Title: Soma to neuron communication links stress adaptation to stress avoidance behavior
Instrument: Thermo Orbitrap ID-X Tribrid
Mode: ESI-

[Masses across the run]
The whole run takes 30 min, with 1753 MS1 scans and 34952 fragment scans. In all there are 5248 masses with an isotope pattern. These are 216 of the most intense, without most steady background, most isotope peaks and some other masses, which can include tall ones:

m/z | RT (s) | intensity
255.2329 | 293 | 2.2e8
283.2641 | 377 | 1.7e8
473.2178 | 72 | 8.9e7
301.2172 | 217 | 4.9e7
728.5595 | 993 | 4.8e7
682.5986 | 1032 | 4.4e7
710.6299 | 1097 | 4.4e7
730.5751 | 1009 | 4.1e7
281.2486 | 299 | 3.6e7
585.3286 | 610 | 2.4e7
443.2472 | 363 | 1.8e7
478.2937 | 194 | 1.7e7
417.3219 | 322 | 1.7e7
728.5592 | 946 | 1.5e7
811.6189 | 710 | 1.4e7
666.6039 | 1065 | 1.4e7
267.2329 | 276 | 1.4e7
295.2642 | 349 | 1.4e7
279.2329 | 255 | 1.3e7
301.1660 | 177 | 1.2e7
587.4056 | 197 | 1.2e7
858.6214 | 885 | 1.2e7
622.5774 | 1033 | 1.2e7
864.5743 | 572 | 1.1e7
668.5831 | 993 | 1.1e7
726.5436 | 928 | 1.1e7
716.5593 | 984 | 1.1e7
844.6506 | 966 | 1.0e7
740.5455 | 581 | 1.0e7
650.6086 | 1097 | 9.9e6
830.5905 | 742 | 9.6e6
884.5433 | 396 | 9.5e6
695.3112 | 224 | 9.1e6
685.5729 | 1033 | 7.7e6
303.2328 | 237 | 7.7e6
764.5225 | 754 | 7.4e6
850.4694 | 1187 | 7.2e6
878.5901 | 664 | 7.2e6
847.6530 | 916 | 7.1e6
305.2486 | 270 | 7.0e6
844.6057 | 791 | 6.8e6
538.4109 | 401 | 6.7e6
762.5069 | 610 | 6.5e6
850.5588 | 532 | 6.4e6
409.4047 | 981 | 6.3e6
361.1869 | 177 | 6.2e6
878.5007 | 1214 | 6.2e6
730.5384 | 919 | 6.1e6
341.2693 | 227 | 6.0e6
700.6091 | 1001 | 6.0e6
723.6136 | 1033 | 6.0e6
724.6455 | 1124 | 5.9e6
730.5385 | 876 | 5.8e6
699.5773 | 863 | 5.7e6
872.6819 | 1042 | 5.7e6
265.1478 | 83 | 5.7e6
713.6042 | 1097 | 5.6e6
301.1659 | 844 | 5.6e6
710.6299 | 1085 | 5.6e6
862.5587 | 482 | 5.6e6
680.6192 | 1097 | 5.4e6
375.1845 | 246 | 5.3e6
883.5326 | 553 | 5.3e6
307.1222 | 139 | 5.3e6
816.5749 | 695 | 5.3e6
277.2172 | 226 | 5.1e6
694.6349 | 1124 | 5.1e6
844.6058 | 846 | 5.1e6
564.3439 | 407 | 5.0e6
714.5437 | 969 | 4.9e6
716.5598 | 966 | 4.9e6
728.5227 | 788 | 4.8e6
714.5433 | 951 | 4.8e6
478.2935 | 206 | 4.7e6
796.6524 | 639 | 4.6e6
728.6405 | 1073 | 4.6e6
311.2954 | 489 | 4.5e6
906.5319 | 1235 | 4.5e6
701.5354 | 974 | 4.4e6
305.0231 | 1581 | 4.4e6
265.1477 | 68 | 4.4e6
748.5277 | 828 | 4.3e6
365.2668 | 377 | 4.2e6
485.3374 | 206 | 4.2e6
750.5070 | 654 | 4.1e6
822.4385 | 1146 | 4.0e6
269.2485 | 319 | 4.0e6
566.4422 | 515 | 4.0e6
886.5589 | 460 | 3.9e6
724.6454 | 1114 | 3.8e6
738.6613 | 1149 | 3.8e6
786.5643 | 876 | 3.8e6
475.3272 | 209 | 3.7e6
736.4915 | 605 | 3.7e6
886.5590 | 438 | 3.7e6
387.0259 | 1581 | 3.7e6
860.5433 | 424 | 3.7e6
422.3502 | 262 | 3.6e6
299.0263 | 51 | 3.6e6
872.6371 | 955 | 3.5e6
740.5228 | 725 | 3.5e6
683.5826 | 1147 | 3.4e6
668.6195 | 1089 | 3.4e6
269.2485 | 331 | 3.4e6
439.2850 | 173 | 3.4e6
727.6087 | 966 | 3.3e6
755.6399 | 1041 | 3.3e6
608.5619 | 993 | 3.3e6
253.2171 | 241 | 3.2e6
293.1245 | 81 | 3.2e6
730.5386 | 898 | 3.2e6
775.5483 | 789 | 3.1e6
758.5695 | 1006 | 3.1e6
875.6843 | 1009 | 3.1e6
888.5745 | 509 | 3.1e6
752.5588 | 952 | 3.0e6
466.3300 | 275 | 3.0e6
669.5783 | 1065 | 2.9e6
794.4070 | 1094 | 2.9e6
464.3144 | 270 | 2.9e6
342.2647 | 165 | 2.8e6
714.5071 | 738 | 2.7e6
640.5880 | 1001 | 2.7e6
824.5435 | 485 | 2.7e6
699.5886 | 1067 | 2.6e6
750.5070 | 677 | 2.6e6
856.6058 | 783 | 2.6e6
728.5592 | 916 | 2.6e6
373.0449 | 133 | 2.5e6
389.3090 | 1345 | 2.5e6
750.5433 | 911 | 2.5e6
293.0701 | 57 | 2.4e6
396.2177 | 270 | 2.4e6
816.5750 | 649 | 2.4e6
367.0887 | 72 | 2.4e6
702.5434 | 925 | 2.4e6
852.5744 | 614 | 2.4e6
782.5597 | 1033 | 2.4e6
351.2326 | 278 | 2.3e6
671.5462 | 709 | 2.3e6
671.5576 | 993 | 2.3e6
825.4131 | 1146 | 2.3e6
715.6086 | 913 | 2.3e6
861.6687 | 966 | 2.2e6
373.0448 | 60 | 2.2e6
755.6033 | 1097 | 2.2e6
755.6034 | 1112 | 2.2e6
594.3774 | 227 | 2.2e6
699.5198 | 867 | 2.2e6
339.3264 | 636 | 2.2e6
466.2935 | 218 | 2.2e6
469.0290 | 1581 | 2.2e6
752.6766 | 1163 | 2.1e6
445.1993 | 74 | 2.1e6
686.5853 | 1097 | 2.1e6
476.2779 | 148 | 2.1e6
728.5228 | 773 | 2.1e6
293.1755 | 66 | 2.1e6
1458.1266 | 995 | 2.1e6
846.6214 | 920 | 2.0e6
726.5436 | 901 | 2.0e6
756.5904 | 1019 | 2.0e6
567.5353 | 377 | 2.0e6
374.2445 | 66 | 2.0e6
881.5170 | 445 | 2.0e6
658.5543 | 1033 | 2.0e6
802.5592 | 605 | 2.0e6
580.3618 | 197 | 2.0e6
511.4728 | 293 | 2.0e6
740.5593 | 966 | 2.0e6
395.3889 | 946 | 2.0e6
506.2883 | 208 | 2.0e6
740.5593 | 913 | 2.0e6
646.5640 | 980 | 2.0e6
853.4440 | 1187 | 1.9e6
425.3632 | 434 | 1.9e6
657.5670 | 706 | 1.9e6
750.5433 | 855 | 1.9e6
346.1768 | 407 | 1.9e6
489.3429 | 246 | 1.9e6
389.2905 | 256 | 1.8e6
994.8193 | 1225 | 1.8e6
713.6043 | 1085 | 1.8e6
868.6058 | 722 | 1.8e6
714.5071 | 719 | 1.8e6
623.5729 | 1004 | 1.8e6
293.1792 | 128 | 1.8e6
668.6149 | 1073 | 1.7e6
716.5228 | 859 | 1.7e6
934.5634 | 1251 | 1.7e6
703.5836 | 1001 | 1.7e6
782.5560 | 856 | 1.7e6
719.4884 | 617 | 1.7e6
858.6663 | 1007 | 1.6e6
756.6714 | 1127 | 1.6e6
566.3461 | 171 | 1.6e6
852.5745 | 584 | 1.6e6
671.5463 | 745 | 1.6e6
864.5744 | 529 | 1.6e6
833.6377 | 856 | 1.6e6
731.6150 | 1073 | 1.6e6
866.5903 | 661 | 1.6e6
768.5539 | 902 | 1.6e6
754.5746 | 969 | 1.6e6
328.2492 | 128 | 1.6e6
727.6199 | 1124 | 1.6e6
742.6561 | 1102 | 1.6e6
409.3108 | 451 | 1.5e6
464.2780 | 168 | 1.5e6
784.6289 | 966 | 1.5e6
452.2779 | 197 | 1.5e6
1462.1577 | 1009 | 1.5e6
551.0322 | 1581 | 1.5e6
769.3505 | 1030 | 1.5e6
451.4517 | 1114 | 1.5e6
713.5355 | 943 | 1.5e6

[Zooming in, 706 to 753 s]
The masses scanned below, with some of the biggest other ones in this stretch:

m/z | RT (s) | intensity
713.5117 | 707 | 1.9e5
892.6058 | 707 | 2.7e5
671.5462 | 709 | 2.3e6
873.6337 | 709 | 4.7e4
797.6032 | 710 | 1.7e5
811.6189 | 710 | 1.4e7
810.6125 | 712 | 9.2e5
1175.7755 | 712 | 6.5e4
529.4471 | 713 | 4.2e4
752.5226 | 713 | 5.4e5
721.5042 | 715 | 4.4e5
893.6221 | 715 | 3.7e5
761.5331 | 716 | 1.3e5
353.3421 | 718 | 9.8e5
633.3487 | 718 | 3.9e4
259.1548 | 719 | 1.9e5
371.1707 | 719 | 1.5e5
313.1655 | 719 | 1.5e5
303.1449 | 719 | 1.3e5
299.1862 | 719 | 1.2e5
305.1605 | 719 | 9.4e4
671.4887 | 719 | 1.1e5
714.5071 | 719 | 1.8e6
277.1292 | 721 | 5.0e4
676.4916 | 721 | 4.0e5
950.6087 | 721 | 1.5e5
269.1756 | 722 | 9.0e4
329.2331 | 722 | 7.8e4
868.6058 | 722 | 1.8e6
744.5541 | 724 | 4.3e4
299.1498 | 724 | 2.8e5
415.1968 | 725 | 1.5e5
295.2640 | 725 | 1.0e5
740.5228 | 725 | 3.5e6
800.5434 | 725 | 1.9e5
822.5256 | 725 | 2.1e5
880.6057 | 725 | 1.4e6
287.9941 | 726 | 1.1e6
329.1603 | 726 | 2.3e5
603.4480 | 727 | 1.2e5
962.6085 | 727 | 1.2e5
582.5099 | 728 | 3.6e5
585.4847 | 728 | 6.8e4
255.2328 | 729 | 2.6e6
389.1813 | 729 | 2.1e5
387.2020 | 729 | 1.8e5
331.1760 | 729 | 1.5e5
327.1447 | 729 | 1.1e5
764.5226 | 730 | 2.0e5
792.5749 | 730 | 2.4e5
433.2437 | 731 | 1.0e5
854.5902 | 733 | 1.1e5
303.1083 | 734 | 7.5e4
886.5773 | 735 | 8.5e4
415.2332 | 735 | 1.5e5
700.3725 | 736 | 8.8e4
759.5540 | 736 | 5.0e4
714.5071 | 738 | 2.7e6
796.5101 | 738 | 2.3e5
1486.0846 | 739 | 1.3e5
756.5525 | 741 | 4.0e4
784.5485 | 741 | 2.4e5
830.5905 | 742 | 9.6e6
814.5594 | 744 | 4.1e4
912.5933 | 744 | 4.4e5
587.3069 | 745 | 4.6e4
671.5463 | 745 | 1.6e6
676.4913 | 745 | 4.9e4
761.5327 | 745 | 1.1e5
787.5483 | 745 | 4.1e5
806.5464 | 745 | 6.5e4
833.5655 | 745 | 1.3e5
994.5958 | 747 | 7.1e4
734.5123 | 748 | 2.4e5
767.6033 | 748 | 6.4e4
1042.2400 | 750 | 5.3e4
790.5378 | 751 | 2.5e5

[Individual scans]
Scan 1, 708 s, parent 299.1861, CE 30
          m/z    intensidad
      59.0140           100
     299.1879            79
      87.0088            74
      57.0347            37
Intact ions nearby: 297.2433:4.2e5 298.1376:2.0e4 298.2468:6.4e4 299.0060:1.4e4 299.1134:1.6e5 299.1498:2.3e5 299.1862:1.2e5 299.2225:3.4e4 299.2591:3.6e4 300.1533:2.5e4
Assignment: Composition C16H27O5-; not identified further.
Peak assignments: 57.0347 = C3H5O-; 59.0140 = C2H3O2-; 87.0088 = C3H3O3-; 299.1879 = precursor

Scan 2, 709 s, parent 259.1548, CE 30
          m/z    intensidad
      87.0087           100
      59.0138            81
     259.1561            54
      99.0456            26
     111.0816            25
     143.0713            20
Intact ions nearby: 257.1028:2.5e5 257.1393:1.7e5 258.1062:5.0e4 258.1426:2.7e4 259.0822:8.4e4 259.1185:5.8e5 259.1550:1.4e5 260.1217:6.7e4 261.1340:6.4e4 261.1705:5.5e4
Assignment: Composition C13H23O5-; not identified further.
Peak assignments: 59.0138 = C2H3O2-; 87.0087 = C3H3O3- (C10H20O2 lost); 99.0456 = C5H7O2- (C8H16O3 lost); 111.0816 = C7H11O- (C6H12O4 lost); 143.0713 = C7H11O3- (C6H12O2 lost); 259.1561 = precursor

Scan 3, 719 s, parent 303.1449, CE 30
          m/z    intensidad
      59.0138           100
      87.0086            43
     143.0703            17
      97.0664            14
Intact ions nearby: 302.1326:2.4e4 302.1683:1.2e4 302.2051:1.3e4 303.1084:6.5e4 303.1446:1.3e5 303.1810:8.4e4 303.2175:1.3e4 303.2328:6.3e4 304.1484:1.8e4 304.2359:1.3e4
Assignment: Best ion formula, uncertain: C14H23O7-. The spectrum may be mixed.
Peak assignments: 59.0138 = C2H3O2-; 87.0086 = C3H3O3-; 97.0664 = C6H9O-

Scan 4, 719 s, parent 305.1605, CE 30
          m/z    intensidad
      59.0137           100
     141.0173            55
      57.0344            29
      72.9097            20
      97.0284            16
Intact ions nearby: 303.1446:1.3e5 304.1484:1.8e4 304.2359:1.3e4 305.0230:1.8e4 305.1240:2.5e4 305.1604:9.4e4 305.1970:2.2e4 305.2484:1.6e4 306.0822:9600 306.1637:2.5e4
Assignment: Best ion formula, uncertain: C14H25O7-. This scan alone may not settle the call.
Peak assignments: 57.0344 = C3H5O-; 59.0137 = C2H3O2-

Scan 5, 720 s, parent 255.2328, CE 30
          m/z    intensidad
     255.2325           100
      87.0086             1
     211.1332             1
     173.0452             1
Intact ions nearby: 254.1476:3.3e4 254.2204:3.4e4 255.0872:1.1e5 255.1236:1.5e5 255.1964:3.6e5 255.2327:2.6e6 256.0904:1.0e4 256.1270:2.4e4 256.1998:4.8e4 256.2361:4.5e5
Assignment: Best ion formula, uncertain: C16H31O2-. This scan alone may not settle the call.

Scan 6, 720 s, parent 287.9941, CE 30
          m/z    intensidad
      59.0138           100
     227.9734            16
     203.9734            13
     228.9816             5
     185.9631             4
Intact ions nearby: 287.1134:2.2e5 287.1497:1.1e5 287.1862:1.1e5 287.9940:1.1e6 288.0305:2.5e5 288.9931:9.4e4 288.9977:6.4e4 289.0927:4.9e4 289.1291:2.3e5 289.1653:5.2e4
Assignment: Ranked ion formulas (unconfirmed): C8H8N3O5P2- 0.67; C6H11NO8PS- 0.20. Top candidate: [M-H]- of C8H9N3O5P2. If C8H8N3O5P2-: peaks explained: 227.9734 C6H4N3O3P2-, 203.9734 C4H4N3O3P2-, 59.0138 C2H3O2-. Losses from the precursor: C2H4O2 to 227.9734.

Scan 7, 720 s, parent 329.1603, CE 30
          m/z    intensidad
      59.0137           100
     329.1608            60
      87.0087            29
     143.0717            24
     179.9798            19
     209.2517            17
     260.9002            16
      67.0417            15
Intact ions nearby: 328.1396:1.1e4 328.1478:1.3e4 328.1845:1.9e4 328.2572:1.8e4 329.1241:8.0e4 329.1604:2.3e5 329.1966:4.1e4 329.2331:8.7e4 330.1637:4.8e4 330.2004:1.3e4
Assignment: Best ion formula, uncertain: C16H25O7-. This scan alone may not settle the call.
Peak assignments: 59.0137 = C2H3O2-; 87.0087 = C3H3O3-; 143.0717 = C7H11O3- (C9H14O4 lost); 329.1608 = precursor

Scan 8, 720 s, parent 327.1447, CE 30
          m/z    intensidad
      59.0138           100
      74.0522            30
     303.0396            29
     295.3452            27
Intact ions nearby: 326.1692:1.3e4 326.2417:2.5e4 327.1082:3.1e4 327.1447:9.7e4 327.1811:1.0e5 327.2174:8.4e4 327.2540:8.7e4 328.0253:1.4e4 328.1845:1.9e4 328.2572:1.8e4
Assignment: Best ion formula, uncertain: C16H23O7-. This scan alone may not settle the call. The spectrum may be mixed.
Peak assignments: 59.0138 = C2H3O2-

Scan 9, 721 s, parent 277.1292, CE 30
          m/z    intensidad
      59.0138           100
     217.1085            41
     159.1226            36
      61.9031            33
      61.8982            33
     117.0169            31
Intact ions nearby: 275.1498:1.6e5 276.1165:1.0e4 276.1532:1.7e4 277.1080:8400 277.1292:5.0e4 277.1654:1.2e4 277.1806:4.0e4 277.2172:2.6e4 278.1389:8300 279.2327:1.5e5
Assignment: Composition C12H21O7-; not identified further. This scan alone may not settle the call. The spectrum may be mixed.
Peak assignments: 59.0138 = C2H3O2-; 217.1085 = C10H17O5- (C2H4O2 lost)

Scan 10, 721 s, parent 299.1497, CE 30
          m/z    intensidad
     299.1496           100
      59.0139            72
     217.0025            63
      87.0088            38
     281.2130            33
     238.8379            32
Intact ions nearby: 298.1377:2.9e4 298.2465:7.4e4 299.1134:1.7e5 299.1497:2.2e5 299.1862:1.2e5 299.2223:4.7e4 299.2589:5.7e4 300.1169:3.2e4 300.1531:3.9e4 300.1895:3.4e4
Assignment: Best ion formula, uncertain: C15H23O6-. This scan alone may not settle the call. The spectrum may be mixed.

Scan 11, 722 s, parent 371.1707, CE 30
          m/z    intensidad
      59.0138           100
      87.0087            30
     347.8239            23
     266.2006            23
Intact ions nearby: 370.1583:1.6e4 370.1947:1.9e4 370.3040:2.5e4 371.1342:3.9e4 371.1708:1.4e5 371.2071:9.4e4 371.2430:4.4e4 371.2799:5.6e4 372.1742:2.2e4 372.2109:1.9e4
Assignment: Best ion formula, uncertain: C18H27O8-. The spectrum may be mixed.
Peak assignments: 59.0138 = C2H3O2-; 87.0087 = C3H3O3-

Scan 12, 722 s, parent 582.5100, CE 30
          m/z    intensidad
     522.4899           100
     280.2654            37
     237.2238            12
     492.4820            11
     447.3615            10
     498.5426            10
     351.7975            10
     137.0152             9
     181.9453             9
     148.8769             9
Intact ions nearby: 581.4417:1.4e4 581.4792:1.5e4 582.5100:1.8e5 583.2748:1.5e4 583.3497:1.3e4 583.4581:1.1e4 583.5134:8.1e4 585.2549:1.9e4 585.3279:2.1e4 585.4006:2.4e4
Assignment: Likely the lipid Cer 33:1;O2 (C33H65NO3, [M+CH3COO]-). This scan alone may not settle the call.
Peak assignments: 280.2654 = C18H34NO-; 522.4899 = C33H64NO3- (C2H4O2 lost)

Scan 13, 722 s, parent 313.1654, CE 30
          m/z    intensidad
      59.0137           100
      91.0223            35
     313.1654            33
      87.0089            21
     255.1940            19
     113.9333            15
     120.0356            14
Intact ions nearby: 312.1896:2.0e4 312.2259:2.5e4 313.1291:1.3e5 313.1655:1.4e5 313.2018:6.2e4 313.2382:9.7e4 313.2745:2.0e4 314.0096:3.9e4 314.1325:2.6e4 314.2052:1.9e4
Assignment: Best ion formula, uncertain: C16H25O6-. This scan alone may not settle the call. The spectrum may be mixed.
Peak assignments: 59.0137 = C2H3O2-; 87.0089 = C3H3O3-; 313.1654 = precursor

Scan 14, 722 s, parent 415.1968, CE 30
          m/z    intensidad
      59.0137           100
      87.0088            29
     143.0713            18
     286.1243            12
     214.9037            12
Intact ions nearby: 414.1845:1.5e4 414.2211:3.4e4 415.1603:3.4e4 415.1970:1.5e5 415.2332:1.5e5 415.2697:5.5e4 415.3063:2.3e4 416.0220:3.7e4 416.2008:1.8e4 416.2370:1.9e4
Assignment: Best ion formula, uncertain: C20H31O9-. The spectrum may be mixed.
Peak assignments: 59.0137 = C2H3O2-; 87.0088 = C3H3O3-; 143.0713 = C7H11O3-

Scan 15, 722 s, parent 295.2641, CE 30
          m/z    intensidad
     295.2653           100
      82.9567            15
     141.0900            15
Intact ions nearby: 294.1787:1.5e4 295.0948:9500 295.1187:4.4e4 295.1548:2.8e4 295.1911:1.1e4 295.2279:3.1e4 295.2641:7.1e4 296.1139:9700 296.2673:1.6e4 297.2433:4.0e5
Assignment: Composition C19H35O2-; not identified further. This scan alone may not settle the call. The spectrum may be mixed.

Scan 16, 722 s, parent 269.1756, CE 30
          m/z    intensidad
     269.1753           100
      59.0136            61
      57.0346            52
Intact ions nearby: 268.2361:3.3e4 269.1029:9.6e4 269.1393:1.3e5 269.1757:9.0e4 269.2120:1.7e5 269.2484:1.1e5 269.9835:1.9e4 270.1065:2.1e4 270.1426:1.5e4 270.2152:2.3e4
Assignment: Ion C15H25O4-, likely [M-H]- of C15H26O4; structure open. The spectrum may be mixed.
Peak assignments: 57.0346 = C3H5O-; 59.0136 = C2H3O2-; 269.1753 = precursor

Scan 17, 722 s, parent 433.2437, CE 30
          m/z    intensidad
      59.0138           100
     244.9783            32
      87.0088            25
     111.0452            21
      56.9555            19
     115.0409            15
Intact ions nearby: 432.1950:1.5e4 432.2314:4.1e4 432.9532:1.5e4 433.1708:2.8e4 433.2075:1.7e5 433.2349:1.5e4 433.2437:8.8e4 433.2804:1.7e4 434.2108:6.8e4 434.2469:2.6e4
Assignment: Best ion formula, uncertain: C21H37O9-. This scan alone may not settle the call. The spectrum may be mixed.
Peak assignments: 59.0138 = C2H3O2-; 87.0088 = C3H3O3-; 111.0452 = C6H7O2-; 115.0409 = C5H7O3-

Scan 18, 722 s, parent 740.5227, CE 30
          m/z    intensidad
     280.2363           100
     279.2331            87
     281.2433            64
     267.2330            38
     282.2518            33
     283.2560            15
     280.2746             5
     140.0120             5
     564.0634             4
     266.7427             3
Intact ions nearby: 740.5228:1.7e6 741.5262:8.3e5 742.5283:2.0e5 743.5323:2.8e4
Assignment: Composition C41H75NO8P-; not identified further. Much of the strong signal is not assigned to this ion.

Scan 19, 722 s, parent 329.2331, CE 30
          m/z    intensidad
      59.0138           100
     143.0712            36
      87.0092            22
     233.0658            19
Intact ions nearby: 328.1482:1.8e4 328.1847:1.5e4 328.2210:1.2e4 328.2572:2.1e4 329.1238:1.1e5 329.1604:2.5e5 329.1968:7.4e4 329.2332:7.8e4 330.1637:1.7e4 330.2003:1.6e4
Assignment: Best ion formula, uncertain: C18H33O5-. The spectrum may be mixed.
Peak assignments: 59.0138 = C2H3O2-; 87.0092 = C3H3O3-; 143.0712 = C7H11O3- (C11H22O2 lost)

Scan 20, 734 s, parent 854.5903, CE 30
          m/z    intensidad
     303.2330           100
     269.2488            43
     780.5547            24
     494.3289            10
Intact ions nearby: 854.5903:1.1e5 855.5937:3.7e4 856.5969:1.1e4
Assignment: Ion C47H85NO10P-, likely [M+CH3COO]- of C45H82NO8P; structure open.
Peak assignments: 269.2488 = C17H33O2-; 303.2330 = C20H31O2-; 780.5547 = C44H79NO8P- (C3H6O2 lost)

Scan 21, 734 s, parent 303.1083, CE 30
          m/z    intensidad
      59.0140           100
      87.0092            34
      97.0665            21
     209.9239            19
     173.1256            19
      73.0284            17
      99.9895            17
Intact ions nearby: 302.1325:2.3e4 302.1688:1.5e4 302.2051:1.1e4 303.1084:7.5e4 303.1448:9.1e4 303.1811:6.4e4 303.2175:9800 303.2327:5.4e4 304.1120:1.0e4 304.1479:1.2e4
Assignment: Composition C13H19O8-; not identified further. This scan alone may not settle the call. The spectrum may be mixed.
Peak assignments: 59.0140 = C2H3O2-; 87.0092 = C3H3O3-; 97.0665 = C6H9O-

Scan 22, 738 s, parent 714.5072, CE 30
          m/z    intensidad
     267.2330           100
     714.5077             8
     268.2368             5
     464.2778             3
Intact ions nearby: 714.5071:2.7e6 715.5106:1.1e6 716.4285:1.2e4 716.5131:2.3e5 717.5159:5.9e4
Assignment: Level 3: PE 17:1_17:1 | C39H74NO8P | [M-H]-.
Peak assignments: 267.2330 = C17H31O2-; 714.5077 = precursor

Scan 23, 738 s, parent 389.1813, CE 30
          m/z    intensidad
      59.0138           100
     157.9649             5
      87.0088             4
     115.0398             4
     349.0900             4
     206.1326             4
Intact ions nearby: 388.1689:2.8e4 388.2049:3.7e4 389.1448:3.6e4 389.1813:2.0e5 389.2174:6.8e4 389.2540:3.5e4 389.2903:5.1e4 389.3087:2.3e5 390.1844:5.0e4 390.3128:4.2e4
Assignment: Composition C18H29O9-; not identified further.
Peak assignments: 59.0138 = C2H3O2-; 87.0088 = C3H3O3-; 115.0398 = C5H7O3-

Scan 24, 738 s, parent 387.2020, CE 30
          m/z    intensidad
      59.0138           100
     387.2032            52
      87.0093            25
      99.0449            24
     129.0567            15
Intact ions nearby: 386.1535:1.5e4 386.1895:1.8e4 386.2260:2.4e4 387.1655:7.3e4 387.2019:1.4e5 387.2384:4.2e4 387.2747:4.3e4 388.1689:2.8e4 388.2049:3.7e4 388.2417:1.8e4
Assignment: Composition C19H31O8-; not identified further.
Peak assignments: 59.0138 = C2H3O2-; 87.0093 = C3H3O3-; 99.0449 = C5H7O2-; 387.2032 = precursor

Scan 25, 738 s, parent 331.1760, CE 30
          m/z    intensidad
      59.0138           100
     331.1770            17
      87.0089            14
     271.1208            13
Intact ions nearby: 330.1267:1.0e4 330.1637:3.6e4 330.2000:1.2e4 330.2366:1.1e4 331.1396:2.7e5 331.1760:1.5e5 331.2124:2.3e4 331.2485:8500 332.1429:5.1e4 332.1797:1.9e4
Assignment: Composition C16H27O7-; not identified further.
Peak assignments: 59.0138 = C2H3O2-; 87.0089 = C3H3O3-; 331.1770 = precursor

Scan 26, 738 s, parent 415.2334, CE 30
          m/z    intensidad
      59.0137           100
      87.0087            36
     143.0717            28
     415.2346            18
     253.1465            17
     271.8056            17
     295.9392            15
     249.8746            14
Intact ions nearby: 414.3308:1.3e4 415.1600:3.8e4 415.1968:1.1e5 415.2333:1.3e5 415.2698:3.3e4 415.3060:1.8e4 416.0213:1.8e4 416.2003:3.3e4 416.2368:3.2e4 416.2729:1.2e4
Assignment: Composition C21H35O8-; not identified further.
Peak assignments: 59.0137 = C2H3O2-; 87.0087 = C3H3O3-; 143.0717 = C7H11O3-; 415.2346 = precursor

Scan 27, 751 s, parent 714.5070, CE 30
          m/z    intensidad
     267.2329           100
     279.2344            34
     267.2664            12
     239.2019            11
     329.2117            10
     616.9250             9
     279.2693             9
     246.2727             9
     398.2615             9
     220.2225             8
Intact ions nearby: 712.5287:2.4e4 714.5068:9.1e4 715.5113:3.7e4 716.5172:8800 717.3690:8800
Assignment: Ion C39H73NO8P-, likely [M-H]- of C39H74NO8P; structure open.
Peak assignments: 239.2019 = C15H27O2-; 267.2329 = C17H31O2-; 279.2693 = C19H35O-; 329.2117 = C21H29O3-

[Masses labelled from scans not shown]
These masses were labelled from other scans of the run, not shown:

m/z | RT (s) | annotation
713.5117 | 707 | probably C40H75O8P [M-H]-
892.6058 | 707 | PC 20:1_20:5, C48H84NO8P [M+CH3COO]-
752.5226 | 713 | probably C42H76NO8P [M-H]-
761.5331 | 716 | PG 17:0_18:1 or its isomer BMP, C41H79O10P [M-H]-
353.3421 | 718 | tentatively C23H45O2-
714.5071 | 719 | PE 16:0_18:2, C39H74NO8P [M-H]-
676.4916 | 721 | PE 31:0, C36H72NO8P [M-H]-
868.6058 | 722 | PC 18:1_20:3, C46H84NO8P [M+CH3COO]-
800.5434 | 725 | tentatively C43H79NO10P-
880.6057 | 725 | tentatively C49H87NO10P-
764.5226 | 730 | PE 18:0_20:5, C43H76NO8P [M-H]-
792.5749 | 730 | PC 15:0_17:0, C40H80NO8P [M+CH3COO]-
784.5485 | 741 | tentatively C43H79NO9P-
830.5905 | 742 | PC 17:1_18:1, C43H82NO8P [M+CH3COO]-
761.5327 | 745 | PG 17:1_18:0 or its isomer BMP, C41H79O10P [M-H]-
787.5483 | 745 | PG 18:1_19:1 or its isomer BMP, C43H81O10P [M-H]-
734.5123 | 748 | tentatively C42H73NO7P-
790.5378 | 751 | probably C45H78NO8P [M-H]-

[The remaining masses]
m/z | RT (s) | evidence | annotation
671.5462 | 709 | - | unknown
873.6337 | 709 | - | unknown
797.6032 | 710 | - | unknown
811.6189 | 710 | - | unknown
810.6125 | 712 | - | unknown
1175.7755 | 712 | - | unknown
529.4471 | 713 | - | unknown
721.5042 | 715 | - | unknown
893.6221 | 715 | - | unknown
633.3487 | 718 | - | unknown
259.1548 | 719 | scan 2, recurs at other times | C13H23O5- (perhaps background, or a peak's tail)
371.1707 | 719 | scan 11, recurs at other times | tentatively C18H27O8- (the spectrum may be mixed) (perhaps background, or a peak's tail)
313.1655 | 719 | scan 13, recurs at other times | tentatively C16H25O6- (the spectrum may be mixed) (perhaps background, or a peak's tail)
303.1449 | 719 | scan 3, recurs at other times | tentatively C14H23O7- (the spectrum may be mixed) (perhaps background, or a peak's tail)
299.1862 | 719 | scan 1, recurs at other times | C16H27O5- (perhaps background, or a peak's tail)
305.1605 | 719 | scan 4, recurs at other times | tentatively C14H25O7- (perhaps background, or a peak's tail)
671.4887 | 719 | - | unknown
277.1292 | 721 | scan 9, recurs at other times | probably C12H21O7- (the spectrum may be mixed) (perhaps background, or a peak's tail)
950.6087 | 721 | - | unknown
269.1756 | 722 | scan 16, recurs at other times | probably C15H26O4 [M-H]- (the spectrum may be mixed) (perhaps background, or a peak's tail)
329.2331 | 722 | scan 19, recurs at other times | tentatively C18H33O5- (the spectrum may be mixed) (perhaps background, or a peak's tail)
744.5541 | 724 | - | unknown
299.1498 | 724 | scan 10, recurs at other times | tentatively C15H23O6- (the spectrum may be mixed) (perhaps background, or a peak's tail)
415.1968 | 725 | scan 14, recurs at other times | tentatively C20H31O9- (the spectrum may be mixed) (perhaps background, or a peak's tail)
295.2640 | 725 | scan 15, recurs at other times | probably C19H35O2- (the spectrum may be mixed) (perhaps background, or a peak's tail)
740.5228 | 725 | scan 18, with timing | probably [M-H]- of the molecule that gives 800.5434 (tentatively C41H76NO8P)
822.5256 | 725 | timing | probably [M-H+CH3COONa]- of the molecule that gives 800.5434 (tentatively C41H76NO8P)
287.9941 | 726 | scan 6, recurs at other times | unknown (perhaps background, or a peak's tail)
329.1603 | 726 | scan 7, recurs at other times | tentatively C16H25O7- (perhaps background, or a peak's tail)
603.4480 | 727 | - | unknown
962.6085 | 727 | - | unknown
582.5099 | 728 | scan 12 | likely Cer 33:1;O2, C33H65NO3 [M+CH3COO]-
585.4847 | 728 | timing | probably [M+NO3]- of the molecule that gives 582.5099 (likely Cer 33:1;O2)
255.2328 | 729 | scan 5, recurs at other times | tentatively C16H31O2- (perhaps background, or a peak's tail)
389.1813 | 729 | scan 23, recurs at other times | C18H29O9- (perhaps background, or a peak's tail)
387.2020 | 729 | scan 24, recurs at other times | C19H31O8- (perhaps background, or a peak's tail)
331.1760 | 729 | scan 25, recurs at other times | C16H27O7- (perhaps background, or a peak's tail)
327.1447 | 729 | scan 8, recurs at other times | tentatively C16H23O7- (the spectrum may be mixed) (perhaps background, or a peak's tail)
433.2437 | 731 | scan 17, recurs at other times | tentatively C21H37O9- (the spectrum may be mixed) (perhaps background, or a peak's tail)
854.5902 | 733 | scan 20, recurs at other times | probably C45H82NO8P [M+CH3COO]- (perhaps background, or a peak's tail)
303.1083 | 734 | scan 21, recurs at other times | probably C13H19O8- (the spectrum may be mixed) (perhaps background, or a peak's tail)
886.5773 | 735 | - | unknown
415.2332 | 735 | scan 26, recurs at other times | C21H35O8- (perhaps background, or a peak's tail)
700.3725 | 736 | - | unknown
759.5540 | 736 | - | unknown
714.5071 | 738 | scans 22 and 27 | PE 17:1_17:1, C39H74NO8P [M-H]-
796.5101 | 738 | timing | probably [M-H+CH3COONa]- of the molecule that gives 714.5071 (PE 17:1_17:1)
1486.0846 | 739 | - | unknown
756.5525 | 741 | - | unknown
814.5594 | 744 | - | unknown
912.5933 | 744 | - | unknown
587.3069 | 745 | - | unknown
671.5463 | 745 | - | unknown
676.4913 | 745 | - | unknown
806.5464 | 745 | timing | probably [M+Cl]- of the molecule that gives 830.5905 (PC 17:1_18:1)
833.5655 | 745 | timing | probably [M+NO3]- of the molecule that gives 830.5905 (PC 17:1_18:1)
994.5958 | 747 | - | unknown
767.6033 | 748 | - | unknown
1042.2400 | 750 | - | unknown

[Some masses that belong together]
- At 725 s, 3 masses probably come from one molecule, C41H76NO8P: 800.5434 [M+CH3COO]-, 740.5228 [M-H]- and 822.5256 [M-H+CH3COONa]-.
- At 728 s, 2 masses probably come from one molecule, likely Cer 33:1;O2 (C33H65NO3): 582.5099 [M+CH3COO]- and 585.4847 [M+NO3]-.
- At 738 s, 2 masses probably come from one molecule, PE 17:1_17:1 (C39H74NO8P): 714.5071 [M-H]- and 796.5101 [M-H+CH3COONa]-.
- At 742 s, 3 masses probably come from one molecule, PC 17:1_18:1 (C43H82NO8P): 830.5905 [M+CH3COO]-, 806.5464 [M+Cl]- and 833.5655 [M+NO3]-.